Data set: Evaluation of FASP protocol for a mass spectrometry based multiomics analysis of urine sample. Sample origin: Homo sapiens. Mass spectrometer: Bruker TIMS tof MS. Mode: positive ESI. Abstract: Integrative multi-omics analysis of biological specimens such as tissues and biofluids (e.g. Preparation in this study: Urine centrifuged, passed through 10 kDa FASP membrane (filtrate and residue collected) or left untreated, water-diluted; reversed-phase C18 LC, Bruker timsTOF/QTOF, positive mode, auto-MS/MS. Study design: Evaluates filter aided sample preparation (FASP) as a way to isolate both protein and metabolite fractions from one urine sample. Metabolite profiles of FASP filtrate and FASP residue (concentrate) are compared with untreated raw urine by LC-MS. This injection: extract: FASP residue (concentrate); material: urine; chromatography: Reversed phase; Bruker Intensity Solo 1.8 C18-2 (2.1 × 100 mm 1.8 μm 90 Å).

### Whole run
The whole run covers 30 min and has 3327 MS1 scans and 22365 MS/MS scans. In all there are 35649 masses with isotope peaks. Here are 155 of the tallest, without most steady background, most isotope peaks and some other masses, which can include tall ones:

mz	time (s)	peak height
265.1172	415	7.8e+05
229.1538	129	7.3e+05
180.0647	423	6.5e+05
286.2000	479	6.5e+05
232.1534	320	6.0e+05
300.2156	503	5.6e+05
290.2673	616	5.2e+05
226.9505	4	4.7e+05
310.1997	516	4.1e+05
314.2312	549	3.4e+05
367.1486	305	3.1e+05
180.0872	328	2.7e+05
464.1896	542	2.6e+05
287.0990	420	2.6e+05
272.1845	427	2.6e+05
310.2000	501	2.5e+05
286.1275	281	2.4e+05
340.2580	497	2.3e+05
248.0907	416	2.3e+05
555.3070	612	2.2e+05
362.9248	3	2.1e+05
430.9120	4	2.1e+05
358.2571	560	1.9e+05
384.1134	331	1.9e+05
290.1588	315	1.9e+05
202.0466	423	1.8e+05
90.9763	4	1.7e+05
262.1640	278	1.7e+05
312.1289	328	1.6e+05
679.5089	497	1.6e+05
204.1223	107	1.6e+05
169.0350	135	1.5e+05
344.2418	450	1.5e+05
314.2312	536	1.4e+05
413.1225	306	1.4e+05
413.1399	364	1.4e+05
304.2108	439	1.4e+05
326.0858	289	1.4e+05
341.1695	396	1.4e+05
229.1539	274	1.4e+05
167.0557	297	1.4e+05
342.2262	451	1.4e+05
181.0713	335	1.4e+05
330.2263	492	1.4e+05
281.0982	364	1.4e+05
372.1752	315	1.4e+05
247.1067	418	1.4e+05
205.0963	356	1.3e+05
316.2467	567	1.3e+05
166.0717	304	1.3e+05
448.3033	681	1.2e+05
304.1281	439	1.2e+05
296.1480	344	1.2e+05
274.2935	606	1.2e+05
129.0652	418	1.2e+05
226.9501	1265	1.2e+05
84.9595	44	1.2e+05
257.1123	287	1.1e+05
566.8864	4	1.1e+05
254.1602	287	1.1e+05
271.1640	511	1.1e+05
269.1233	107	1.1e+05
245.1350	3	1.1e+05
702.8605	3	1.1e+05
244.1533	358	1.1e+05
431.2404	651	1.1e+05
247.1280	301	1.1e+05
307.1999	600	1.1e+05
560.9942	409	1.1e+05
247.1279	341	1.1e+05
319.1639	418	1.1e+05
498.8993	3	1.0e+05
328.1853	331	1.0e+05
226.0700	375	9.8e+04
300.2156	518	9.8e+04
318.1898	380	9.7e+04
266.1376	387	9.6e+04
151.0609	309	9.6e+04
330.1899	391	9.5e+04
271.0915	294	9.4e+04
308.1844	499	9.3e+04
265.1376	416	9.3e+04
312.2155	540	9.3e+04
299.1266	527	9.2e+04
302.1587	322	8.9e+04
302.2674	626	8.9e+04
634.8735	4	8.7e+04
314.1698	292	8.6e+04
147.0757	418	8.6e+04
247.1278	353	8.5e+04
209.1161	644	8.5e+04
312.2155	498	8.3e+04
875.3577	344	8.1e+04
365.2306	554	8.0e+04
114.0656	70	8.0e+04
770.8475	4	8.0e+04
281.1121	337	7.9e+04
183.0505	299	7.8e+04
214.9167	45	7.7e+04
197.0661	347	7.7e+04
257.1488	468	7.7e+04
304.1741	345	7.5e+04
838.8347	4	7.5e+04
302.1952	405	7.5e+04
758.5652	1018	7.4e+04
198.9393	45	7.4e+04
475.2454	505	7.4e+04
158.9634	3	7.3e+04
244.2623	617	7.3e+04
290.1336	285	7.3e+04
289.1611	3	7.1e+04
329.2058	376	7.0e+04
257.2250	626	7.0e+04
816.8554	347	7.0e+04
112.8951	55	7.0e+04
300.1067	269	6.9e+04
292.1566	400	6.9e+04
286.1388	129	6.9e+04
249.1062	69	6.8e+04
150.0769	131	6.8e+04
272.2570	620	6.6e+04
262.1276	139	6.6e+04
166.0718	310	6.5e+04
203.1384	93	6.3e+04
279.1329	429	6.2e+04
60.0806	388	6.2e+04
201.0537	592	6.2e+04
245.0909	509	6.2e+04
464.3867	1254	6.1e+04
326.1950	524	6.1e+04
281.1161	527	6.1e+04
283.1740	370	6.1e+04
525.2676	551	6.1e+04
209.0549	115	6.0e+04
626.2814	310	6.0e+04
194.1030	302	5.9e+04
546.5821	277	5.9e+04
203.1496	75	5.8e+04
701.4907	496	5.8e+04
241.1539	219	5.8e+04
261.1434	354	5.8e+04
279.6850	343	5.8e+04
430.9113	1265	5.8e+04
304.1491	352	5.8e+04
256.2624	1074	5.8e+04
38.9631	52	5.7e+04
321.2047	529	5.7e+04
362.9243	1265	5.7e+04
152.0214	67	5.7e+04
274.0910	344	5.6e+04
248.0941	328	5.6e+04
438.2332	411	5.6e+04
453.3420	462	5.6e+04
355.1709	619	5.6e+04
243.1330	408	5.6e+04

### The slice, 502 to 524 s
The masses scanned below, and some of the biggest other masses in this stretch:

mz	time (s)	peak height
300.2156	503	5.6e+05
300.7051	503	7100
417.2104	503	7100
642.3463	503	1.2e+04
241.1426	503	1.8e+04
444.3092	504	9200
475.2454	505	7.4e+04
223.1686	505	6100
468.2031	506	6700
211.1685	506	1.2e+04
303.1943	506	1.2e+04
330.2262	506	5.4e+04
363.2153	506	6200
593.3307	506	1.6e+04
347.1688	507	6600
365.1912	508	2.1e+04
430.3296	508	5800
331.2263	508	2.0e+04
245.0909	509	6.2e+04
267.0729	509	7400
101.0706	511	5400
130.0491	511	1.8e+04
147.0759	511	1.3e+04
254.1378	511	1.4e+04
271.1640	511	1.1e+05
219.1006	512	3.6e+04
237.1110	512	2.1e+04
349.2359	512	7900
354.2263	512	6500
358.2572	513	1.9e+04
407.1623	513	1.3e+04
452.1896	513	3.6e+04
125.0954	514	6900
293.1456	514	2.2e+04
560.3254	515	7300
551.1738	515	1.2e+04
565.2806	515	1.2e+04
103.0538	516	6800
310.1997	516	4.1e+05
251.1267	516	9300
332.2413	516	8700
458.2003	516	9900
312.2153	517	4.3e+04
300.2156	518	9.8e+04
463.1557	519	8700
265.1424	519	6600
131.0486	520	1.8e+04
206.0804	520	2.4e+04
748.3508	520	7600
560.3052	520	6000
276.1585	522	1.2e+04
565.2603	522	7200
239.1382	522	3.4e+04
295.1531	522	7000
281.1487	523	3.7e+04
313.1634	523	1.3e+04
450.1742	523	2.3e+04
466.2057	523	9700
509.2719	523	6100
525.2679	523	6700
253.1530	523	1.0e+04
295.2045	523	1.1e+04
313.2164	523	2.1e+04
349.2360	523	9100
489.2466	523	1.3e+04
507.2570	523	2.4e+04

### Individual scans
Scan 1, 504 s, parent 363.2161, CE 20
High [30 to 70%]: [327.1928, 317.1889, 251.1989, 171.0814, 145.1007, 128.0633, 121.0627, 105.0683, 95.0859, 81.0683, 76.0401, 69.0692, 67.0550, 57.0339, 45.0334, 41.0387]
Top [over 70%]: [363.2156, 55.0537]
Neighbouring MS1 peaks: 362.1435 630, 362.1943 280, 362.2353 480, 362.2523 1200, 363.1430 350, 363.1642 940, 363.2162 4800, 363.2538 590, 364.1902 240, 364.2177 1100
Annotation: Tentative composition C21H31O5+. This scan alone may not settle the call.

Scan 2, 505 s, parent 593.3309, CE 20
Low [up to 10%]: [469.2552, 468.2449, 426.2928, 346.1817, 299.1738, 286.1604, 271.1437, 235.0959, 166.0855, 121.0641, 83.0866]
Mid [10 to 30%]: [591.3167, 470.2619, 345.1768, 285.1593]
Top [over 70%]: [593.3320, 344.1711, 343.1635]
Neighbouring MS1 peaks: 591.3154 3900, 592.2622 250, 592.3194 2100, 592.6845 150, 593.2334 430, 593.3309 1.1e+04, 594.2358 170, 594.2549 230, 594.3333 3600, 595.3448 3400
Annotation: Ion C33H45N4O6+, likely [M+H]+ of C33H44N4O6; structure open. Confidence 0.84. Class: Tetrapyrroles and derivatives.
Ranked candidates for C33H44N4O6 [M+H]+: CCC1=C(C)C(=O)NC1CC1=NC(=Cc2[nH]c(CC3NC(=O)C(CC)C3C)c(C)c2CCC(=O)O)C(CCC(=O)O)=C1C (in silico) 12%; CCC=C(C)C(Cc1[nH]c(C=C2N=C(CC3NC(=O)C(C)=C3CC)C(C)=C2CCC(=O)O)c(CCC(=O)O)c1C)NC=O 4%; other 84%

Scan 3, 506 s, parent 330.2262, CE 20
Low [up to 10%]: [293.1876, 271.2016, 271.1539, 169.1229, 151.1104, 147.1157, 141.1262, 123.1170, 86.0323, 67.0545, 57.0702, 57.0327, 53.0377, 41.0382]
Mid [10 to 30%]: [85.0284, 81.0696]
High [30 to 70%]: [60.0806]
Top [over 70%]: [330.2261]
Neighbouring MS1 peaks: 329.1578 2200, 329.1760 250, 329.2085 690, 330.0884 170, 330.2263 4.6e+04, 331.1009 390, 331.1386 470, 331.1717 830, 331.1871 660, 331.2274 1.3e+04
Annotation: Peaks explained: 271.1539 C14H23O5+, 141.1262 C9H17O+, 123.1170 C9H15+, 85.0284 C4H5O2+, 81.0696 C6H9+, 60.0806 C3H10N+. CAR 10:1;O, C17H31NO5, [M+H]+; acylcarnitine by its class-specific fragments.

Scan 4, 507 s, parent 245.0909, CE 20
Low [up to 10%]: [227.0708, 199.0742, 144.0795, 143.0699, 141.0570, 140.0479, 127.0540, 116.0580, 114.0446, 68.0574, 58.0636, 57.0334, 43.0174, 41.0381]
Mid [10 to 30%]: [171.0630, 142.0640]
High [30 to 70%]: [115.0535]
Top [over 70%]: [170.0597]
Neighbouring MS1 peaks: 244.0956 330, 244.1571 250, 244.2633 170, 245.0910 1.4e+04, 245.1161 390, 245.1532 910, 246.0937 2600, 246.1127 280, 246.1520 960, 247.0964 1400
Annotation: Ion C13H13N2O3+, likely [M+H]+ of C13H12N2O3; structure open. Confidence 0.98. Class: Carboxylic acids and derivatives.

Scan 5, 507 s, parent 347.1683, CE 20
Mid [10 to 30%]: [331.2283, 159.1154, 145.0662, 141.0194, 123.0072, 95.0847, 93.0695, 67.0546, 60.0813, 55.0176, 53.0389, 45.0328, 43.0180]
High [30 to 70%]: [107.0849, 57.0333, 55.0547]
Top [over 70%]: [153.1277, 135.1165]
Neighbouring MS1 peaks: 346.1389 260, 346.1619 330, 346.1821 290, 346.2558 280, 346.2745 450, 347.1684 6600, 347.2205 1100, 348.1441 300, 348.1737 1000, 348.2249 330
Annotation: Ion C16H27O8+, likely [M+H]+ of C16H26O8; structure open. Confidence 0.74.

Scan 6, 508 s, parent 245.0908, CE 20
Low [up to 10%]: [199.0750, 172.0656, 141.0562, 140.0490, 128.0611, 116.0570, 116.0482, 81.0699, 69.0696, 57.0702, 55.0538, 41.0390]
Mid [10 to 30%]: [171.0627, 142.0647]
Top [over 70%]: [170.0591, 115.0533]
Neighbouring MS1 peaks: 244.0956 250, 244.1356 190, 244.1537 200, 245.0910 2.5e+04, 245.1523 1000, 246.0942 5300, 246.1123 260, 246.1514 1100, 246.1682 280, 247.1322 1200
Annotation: Ion C13H13N2O3+, likely [M+H]+ of C13H12N2O3; structure open. Confidence 0.98. Class: Carboxylic acids and derivatives.

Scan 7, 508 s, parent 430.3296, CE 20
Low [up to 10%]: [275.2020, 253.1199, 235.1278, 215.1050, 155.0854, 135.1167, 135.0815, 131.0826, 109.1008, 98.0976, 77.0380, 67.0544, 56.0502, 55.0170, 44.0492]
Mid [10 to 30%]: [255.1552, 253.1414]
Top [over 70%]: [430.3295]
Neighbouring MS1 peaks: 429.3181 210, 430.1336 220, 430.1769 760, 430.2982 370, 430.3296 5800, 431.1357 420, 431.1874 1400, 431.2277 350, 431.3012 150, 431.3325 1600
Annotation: By mass alone: 135.1167 C10H15+, 109.1008 C8H13+, 67.0544 C5H7+, 55.0170 C3H3O+, 44.0492 C2H6N+.

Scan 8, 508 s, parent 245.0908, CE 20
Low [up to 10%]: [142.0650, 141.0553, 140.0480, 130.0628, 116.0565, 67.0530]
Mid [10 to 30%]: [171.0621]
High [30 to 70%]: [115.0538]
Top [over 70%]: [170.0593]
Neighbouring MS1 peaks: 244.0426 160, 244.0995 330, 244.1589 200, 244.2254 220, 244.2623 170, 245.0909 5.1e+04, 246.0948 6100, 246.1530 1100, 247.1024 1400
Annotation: Assigned product ions: 170.0593 C11H8NO+, 115.0538 C9H7+. Ion C13H13N2O3+, likely [M+H]+ of C13H12N2O3; structure open. Confidence 1.00. Class: Carboxylic acids and derivatives.

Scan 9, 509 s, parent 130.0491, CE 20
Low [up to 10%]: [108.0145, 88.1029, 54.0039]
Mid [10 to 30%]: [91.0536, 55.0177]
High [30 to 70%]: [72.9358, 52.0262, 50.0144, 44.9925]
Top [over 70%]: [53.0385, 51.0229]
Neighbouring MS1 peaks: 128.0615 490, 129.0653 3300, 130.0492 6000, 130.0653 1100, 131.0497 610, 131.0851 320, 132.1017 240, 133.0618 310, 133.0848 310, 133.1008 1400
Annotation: Neutral losses: C2H5NO2 to 55.0177. Tentative composition C5H8NO3+. Possibly formed in the source. Confidence 0.78.

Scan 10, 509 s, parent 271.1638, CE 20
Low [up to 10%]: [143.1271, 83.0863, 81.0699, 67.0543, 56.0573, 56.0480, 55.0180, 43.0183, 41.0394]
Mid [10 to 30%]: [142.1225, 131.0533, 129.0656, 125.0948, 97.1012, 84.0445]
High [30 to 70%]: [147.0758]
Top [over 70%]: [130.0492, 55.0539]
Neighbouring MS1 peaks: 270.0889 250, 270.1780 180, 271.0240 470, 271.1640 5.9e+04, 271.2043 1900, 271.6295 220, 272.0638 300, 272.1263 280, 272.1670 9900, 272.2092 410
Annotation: Neutral losses: C5H7NO3 to 142.1225. Tentatively the lipid FA 8:1 amide of glutamine (C13H22N2O4, [M+H]+). Confidence 0.53.

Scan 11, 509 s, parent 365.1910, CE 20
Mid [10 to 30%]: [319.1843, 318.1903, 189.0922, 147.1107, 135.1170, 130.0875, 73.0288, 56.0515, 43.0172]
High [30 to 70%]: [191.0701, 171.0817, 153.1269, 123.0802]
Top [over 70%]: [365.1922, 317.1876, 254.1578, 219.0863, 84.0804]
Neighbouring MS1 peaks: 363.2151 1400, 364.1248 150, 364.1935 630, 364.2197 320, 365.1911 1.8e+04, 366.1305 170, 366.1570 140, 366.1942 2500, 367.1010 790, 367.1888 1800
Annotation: Neutral losses: CH4S to 317.1876. Ion C16H33N2O3S2+, likely [M+H]+ of C16H32N2O3S2; structure open. This scan alone may not settle the call. Confidence 0.72.
Ranked candidates for C16H32N2O3S2 [M+H]+: CSCCC(CCCCC(=O)NCCCCC(N)C(=O)O)SC (in silico) 13%; other 87%

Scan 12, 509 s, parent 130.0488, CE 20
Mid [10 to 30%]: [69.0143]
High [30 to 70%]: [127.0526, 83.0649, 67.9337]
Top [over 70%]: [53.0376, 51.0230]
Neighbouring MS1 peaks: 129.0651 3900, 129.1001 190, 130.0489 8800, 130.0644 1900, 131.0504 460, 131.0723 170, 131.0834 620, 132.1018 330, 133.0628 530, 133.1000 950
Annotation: Composition C5H8NO3+; not identified further. This scan alone may not settle the call. Confidence 0.98.

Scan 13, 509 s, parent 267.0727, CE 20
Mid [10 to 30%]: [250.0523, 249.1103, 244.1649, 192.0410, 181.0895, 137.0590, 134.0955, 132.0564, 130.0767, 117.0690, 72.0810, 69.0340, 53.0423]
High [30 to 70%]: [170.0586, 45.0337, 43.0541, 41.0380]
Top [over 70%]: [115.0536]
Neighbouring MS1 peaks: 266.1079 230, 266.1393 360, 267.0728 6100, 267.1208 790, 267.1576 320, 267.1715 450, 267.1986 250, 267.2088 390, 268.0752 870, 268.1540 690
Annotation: Comes out with scan 4, and together they fit one molecule, C13H12N2O3, as [M+H]+ there and [M+Na]+ here. That would make the ion C13H12N2NaO3+.

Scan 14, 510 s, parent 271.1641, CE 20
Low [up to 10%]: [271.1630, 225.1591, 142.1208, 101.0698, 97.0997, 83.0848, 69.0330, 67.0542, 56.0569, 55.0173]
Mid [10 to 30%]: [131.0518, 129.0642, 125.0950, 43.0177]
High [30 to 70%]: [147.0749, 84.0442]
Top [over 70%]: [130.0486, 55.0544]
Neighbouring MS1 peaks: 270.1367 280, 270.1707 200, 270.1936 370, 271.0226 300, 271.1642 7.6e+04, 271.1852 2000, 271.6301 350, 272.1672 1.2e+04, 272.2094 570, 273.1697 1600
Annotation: Tentatively the lipid FA 8:1 amide of glutamine (C13H22N2O4, [M+H]+). Confidence 0.53.

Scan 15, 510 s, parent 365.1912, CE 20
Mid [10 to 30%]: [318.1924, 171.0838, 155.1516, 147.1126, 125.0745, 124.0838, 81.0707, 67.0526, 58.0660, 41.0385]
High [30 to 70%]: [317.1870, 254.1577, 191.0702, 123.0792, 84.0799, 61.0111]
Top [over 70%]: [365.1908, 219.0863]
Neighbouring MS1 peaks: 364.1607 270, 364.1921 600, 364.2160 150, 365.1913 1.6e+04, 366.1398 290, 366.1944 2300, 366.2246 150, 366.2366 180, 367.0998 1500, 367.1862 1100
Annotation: Neutral losses: CH4S to 317.1870. Ion C16H33N2O3S2+, likely [M+H]+ of C16H32N2O3S2; structure open. This scan alone may not settle the call. Confidence 0.72.
Ranked candidates for C16H32N2O3S2 [M+H]+: CSCCC(CCCCC(=O)NCCCCC(N)C(=O)O)SC (in silico) 13%; other 87%

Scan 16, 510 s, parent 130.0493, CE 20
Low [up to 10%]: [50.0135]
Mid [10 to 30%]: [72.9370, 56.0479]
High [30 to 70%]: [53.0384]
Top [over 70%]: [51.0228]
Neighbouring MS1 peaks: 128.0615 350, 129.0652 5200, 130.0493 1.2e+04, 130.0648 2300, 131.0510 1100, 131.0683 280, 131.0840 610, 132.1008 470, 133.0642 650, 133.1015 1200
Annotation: Fragment formulas: 53.0384 C4H5+, 51.0228 C4H3+. Composition C5H8NO3+; not identified further. Confidence 1.00. Class: Carboxylic acids and derivatives. Possibly formed in the source.

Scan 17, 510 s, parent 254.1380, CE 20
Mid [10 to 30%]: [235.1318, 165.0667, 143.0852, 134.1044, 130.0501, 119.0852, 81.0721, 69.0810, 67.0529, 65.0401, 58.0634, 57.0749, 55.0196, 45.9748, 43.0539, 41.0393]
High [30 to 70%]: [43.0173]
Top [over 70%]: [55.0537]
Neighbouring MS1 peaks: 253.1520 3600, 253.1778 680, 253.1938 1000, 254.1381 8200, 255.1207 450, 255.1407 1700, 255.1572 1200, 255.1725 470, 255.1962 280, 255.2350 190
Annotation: Appears at about the same time as scan 10, and the two masses fit one molecule, C13H22N2O4, as [M+H]+ there and [M+H-NH3]+ here. So this ion is probably C13H20NO4+.

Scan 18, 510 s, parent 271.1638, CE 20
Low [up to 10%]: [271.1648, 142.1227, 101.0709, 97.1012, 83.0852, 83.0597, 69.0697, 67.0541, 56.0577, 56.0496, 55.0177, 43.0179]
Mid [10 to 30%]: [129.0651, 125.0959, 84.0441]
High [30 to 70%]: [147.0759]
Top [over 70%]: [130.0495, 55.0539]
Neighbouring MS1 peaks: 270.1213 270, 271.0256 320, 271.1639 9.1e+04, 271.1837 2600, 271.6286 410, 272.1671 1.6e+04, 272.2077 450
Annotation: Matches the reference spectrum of FA 8:1 amide of glutamine: C13H22N2O4, ion [M+H]+. Belongs to N-acyl amide.

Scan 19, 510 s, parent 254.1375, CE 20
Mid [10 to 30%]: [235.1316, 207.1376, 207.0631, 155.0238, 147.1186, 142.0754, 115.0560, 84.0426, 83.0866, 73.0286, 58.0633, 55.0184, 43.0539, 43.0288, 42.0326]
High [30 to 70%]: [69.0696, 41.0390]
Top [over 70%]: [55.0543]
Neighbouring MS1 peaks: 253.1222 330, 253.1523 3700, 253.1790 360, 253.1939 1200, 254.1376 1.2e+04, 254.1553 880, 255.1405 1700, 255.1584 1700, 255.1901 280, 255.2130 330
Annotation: Elutes with scan 18, and together they fit one molecule, C13H22N2O4, as [M+H]+ there and [M+H-NH3]+ here. The ion is then C13H20NO4+.

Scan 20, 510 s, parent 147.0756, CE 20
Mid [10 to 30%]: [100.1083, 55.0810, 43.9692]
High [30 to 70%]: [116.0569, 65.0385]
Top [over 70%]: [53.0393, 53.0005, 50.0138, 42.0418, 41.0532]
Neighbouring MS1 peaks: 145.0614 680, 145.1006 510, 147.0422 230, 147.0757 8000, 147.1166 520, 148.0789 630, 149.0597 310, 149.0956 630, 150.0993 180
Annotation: Comes out with scan 18, whose fragments include this mass, so it may be a piece formed before the scan. Going by this scan only: Composition C5H11N2O3+; not identified further. This ion alone may not settle the call.

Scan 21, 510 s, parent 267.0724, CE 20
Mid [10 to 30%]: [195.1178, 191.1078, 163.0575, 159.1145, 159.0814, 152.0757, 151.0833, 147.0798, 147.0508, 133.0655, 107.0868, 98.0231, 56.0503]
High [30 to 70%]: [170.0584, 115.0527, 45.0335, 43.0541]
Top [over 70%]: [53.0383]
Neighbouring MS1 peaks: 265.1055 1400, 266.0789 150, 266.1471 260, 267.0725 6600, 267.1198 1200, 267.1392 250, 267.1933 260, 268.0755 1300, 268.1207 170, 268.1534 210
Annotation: Elutes with scan 4, and the two masses fit one molecule, C13H12N2O3, as [M+H]+ there and [M+Na]+ here. So this ion is probably C13H12N2NaO3+.

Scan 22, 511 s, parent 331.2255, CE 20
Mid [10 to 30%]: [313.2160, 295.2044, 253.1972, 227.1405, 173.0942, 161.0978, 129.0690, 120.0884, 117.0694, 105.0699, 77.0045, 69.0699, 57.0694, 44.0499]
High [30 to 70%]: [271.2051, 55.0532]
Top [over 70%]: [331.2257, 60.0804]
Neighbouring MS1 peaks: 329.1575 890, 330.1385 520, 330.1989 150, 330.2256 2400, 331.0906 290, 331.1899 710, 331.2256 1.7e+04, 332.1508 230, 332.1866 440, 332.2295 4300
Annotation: Neutral losses: H2O to 313.2160, 2 H2O to 295.2044, C2H4O2 to 271.2051. Composition C21H31O3+; not identified further.

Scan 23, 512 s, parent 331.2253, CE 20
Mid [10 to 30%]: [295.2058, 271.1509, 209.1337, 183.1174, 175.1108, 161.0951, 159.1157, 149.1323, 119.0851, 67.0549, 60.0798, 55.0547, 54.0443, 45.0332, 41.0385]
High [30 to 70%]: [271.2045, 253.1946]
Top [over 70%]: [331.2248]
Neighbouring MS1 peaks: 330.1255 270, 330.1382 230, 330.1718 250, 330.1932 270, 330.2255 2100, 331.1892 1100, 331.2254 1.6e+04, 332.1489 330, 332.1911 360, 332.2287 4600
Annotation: Composition C21H31O3+; not identified further. Confidence 0.99.
Ranked candidates for C21H30O3 [M+H]+: Trestolone acetate, CC(=O)OC1CCC2C3C(C)CC4=CC(=O)CCC4C3CCC12C 31%; Dehydroepiandrosterone acetate, CC(=O)OC1CCC2(C)C(=CCC3C4CCC(=O)C4(C)CCC32)C1 15%; CC(=O)OC1CCC2(C)C(CCC3C4=CCC(=O)C4(C)CCC32)C1 8%; other 46%

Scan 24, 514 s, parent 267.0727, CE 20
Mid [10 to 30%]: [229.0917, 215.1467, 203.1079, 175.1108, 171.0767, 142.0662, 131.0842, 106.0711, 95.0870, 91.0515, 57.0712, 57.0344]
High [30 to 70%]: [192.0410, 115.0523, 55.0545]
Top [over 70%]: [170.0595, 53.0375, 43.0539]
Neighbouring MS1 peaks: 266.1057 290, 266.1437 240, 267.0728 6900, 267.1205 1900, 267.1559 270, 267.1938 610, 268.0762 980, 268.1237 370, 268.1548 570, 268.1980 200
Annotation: Comes out with scan 4, and together they fit one molecule, C13H12N2O3, as [M+H]+ there and [M+Na]+ here. That would make the ion C13H12N2NaO3+.

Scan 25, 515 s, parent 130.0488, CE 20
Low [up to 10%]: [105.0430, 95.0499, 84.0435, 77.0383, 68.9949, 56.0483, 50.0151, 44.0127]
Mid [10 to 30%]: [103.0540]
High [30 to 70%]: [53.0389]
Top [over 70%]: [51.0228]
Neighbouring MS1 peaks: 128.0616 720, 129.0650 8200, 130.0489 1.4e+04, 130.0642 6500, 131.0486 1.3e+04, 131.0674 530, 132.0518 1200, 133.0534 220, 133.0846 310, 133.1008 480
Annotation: Assigned product ions: 84.0435 C4H6NO+, 56.0483 C3H6N+, 53.0389 C4H5+, 51.0228 C4H3+. Composition C5H8NO3+; not identified further. Confidence 1.00. Class: Carboxylic acids and derivatives. Possibly formed in the source.

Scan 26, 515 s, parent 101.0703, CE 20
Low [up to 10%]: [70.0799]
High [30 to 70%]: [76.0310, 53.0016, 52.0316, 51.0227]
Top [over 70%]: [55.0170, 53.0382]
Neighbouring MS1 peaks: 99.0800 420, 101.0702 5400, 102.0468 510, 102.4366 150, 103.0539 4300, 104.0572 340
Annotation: Tentative composition C4H9N2O+.

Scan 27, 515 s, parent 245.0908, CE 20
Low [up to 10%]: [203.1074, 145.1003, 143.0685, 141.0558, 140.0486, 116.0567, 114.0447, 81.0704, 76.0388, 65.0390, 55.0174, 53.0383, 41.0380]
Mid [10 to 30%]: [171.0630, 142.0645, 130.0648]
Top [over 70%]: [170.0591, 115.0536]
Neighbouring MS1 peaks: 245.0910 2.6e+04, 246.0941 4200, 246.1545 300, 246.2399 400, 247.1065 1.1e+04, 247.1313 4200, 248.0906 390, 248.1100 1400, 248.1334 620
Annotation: Assigned ions: 170.0591 C11H8NO+, 142.0645 C10H8N+, 130.0648 C9H8N+, 115.0536 C9H7+, 55.0174 C3H3O+. Ion C13H13N2O3+, likely [M+H]+ of C13H12N2O3; structure open. Confidence 0.97. Class: Carboxylic acids and derivatives.

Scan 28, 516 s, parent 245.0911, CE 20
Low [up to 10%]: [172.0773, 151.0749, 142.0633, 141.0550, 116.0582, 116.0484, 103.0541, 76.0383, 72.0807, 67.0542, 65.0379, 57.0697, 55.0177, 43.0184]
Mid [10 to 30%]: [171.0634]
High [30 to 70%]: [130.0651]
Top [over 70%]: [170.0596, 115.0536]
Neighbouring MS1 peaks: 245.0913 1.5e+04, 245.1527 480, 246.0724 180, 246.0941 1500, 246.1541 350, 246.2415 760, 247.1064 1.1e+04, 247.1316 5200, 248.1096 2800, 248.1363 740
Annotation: Ion C13H13N2O3+, likely [M+H]+ of C13H12N2O3; structure open. Confidence 0.91. Class: Carboxylic acids and derivatives.

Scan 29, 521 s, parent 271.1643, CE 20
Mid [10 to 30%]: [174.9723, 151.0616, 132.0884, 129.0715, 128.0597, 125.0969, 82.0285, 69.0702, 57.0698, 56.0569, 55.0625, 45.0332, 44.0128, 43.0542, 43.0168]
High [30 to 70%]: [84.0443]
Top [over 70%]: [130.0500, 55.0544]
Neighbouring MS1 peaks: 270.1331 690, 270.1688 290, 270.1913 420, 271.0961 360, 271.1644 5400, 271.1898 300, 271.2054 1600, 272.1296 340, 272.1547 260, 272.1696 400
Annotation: Tentatively the lipid FA 8:1 amide of glutamine (C13H22N2O4, [M+H]+). This scan alone may not settle the call. Confidence 0.52.

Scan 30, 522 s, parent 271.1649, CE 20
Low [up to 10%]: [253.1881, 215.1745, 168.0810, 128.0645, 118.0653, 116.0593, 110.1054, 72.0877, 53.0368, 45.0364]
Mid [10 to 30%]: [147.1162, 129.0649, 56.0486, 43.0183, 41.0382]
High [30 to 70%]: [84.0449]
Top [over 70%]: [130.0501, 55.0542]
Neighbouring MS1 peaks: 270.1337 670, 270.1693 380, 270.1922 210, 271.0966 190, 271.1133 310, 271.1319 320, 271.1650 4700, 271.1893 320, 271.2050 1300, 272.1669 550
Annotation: By mass alone: 147.1162 C11H15+, 129.0649 C5H9N2O2+, 55.0542 C4H7+, 43.0183 C2H3O+, 41.0382 C3H5+.

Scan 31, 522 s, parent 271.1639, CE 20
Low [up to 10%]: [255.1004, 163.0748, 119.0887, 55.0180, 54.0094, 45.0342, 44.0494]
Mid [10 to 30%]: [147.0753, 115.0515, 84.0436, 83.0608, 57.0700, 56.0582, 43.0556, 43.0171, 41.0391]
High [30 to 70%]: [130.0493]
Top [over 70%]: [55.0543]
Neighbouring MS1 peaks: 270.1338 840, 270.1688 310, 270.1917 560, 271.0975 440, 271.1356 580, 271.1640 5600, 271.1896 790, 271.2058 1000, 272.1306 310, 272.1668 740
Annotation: By mass alone: 130.0493 C5H8NO3+, 84.0436 C4H6NO+, 57.0700 C4H9+, 55.0543 C4H7+, 43.0171 C2H3O+. Commonly read as 84.0436 (glutamate or glutamine fragment), though other structures fit.

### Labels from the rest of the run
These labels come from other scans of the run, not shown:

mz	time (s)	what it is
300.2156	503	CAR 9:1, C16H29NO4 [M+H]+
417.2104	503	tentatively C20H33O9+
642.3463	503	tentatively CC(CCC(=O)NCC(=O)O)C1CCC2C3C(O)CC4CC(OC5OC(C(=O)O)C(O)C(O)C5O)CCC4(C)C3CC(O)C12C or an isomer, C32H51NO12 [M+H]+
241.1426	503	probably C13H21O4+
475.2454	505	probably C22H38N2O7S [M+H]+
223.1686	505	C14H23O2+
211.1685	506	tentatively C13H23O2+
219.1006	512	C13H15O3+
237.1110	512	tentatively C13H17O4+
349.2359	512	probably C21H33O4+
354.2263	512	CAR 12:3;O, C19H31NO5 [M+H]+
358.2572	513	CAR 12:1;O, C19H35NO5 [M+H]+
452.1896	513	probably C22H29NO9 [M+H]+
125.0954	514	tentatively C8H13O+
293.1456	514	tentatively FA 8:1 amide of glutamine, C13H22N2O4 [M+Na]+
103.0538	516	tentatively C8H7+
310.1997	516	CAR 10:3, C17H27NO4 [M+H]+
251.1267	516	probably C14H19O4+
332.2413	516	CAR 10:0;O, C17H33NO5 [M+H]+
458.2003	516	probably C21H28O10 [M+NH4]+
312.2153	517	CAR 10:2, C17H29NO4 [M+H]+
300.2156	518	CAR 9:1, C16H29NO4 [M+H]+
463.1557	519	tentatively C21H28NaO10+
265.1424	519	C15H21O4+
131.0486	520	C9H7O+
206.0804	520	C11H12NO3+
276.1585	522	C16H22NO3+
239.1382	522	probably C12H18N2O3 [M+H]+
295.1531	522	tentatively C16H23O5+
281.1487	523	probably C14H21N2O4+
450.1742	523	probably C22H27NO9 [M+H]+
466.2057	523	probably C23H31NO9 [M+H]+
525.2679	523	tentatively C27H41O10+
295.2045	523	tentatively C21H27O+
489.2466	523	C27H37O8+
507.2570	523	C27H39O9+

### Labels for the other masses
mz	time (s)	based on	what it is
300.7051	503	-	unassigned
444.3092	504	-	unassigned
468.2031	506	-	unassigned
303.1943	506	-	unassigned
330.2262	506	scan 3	CAR 10:1;O, C17H31NO5 [M+H]+
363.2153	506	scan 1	tentatively C21H31O5+
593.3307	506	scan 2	probably C33H44N4O6 [M+H]+
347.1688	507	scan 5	probably C16H26O8 [M+H]+
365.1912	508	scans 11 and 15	probably C16H32N2O3S2 [M+H]+
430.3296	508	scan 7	unassigned
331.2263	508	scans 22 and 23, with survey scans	probably an isotope peak of 330.2262, and not the ion that its scan alone suggests
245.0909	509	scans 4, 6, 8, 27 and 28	probably C13H12N2O3 [M+H]+
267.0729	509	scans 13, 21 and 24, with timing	probably [M+Na]+ of the molecule that gives 245.0909 (C13H12N2O3)
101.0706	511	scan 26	tentatively C4H9N2O+
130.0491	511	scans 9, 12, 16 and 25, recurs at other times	tentatively C5H8NO3+ (perhaps background, or a peak's tail)
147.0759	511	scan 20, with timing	C5H11N2O3+, probably an in-source fragment of the molecule that gives 271.1640 (putatively FA 8:1 amide of glutamine)
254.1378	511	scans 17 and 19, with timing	probably [M+H-NH3]+ of the molecule that gives 271.1640 (putatively FA 8:1 amide of glutamine)
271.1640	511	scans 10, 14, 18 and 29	putatively FA 8:1 amide of glutamine, C13H22N2O4 [M+H]+
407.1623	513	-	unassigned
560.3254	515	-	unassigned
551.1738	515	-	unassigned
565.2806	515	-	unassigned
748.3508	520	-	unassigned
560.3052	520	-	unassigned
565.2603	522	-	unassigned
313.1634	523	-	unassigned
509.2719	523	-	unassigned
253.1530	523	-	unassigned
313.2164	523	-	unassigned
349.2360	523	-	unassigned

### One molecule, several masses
- At 509 s, 2 masses probably come from one molecule, C13H12N2O3: 245.0909 [M+H]+ and 267.0729 [M+Na]+.
- At 511 s, 3 masses probably come from one molecule, putatively FA 8:1 amide of glutamine (C13H22N2O4): 271.1640 [M+H]+, 254.1378 [M+H-NH3]+ and 147.0759 fragment.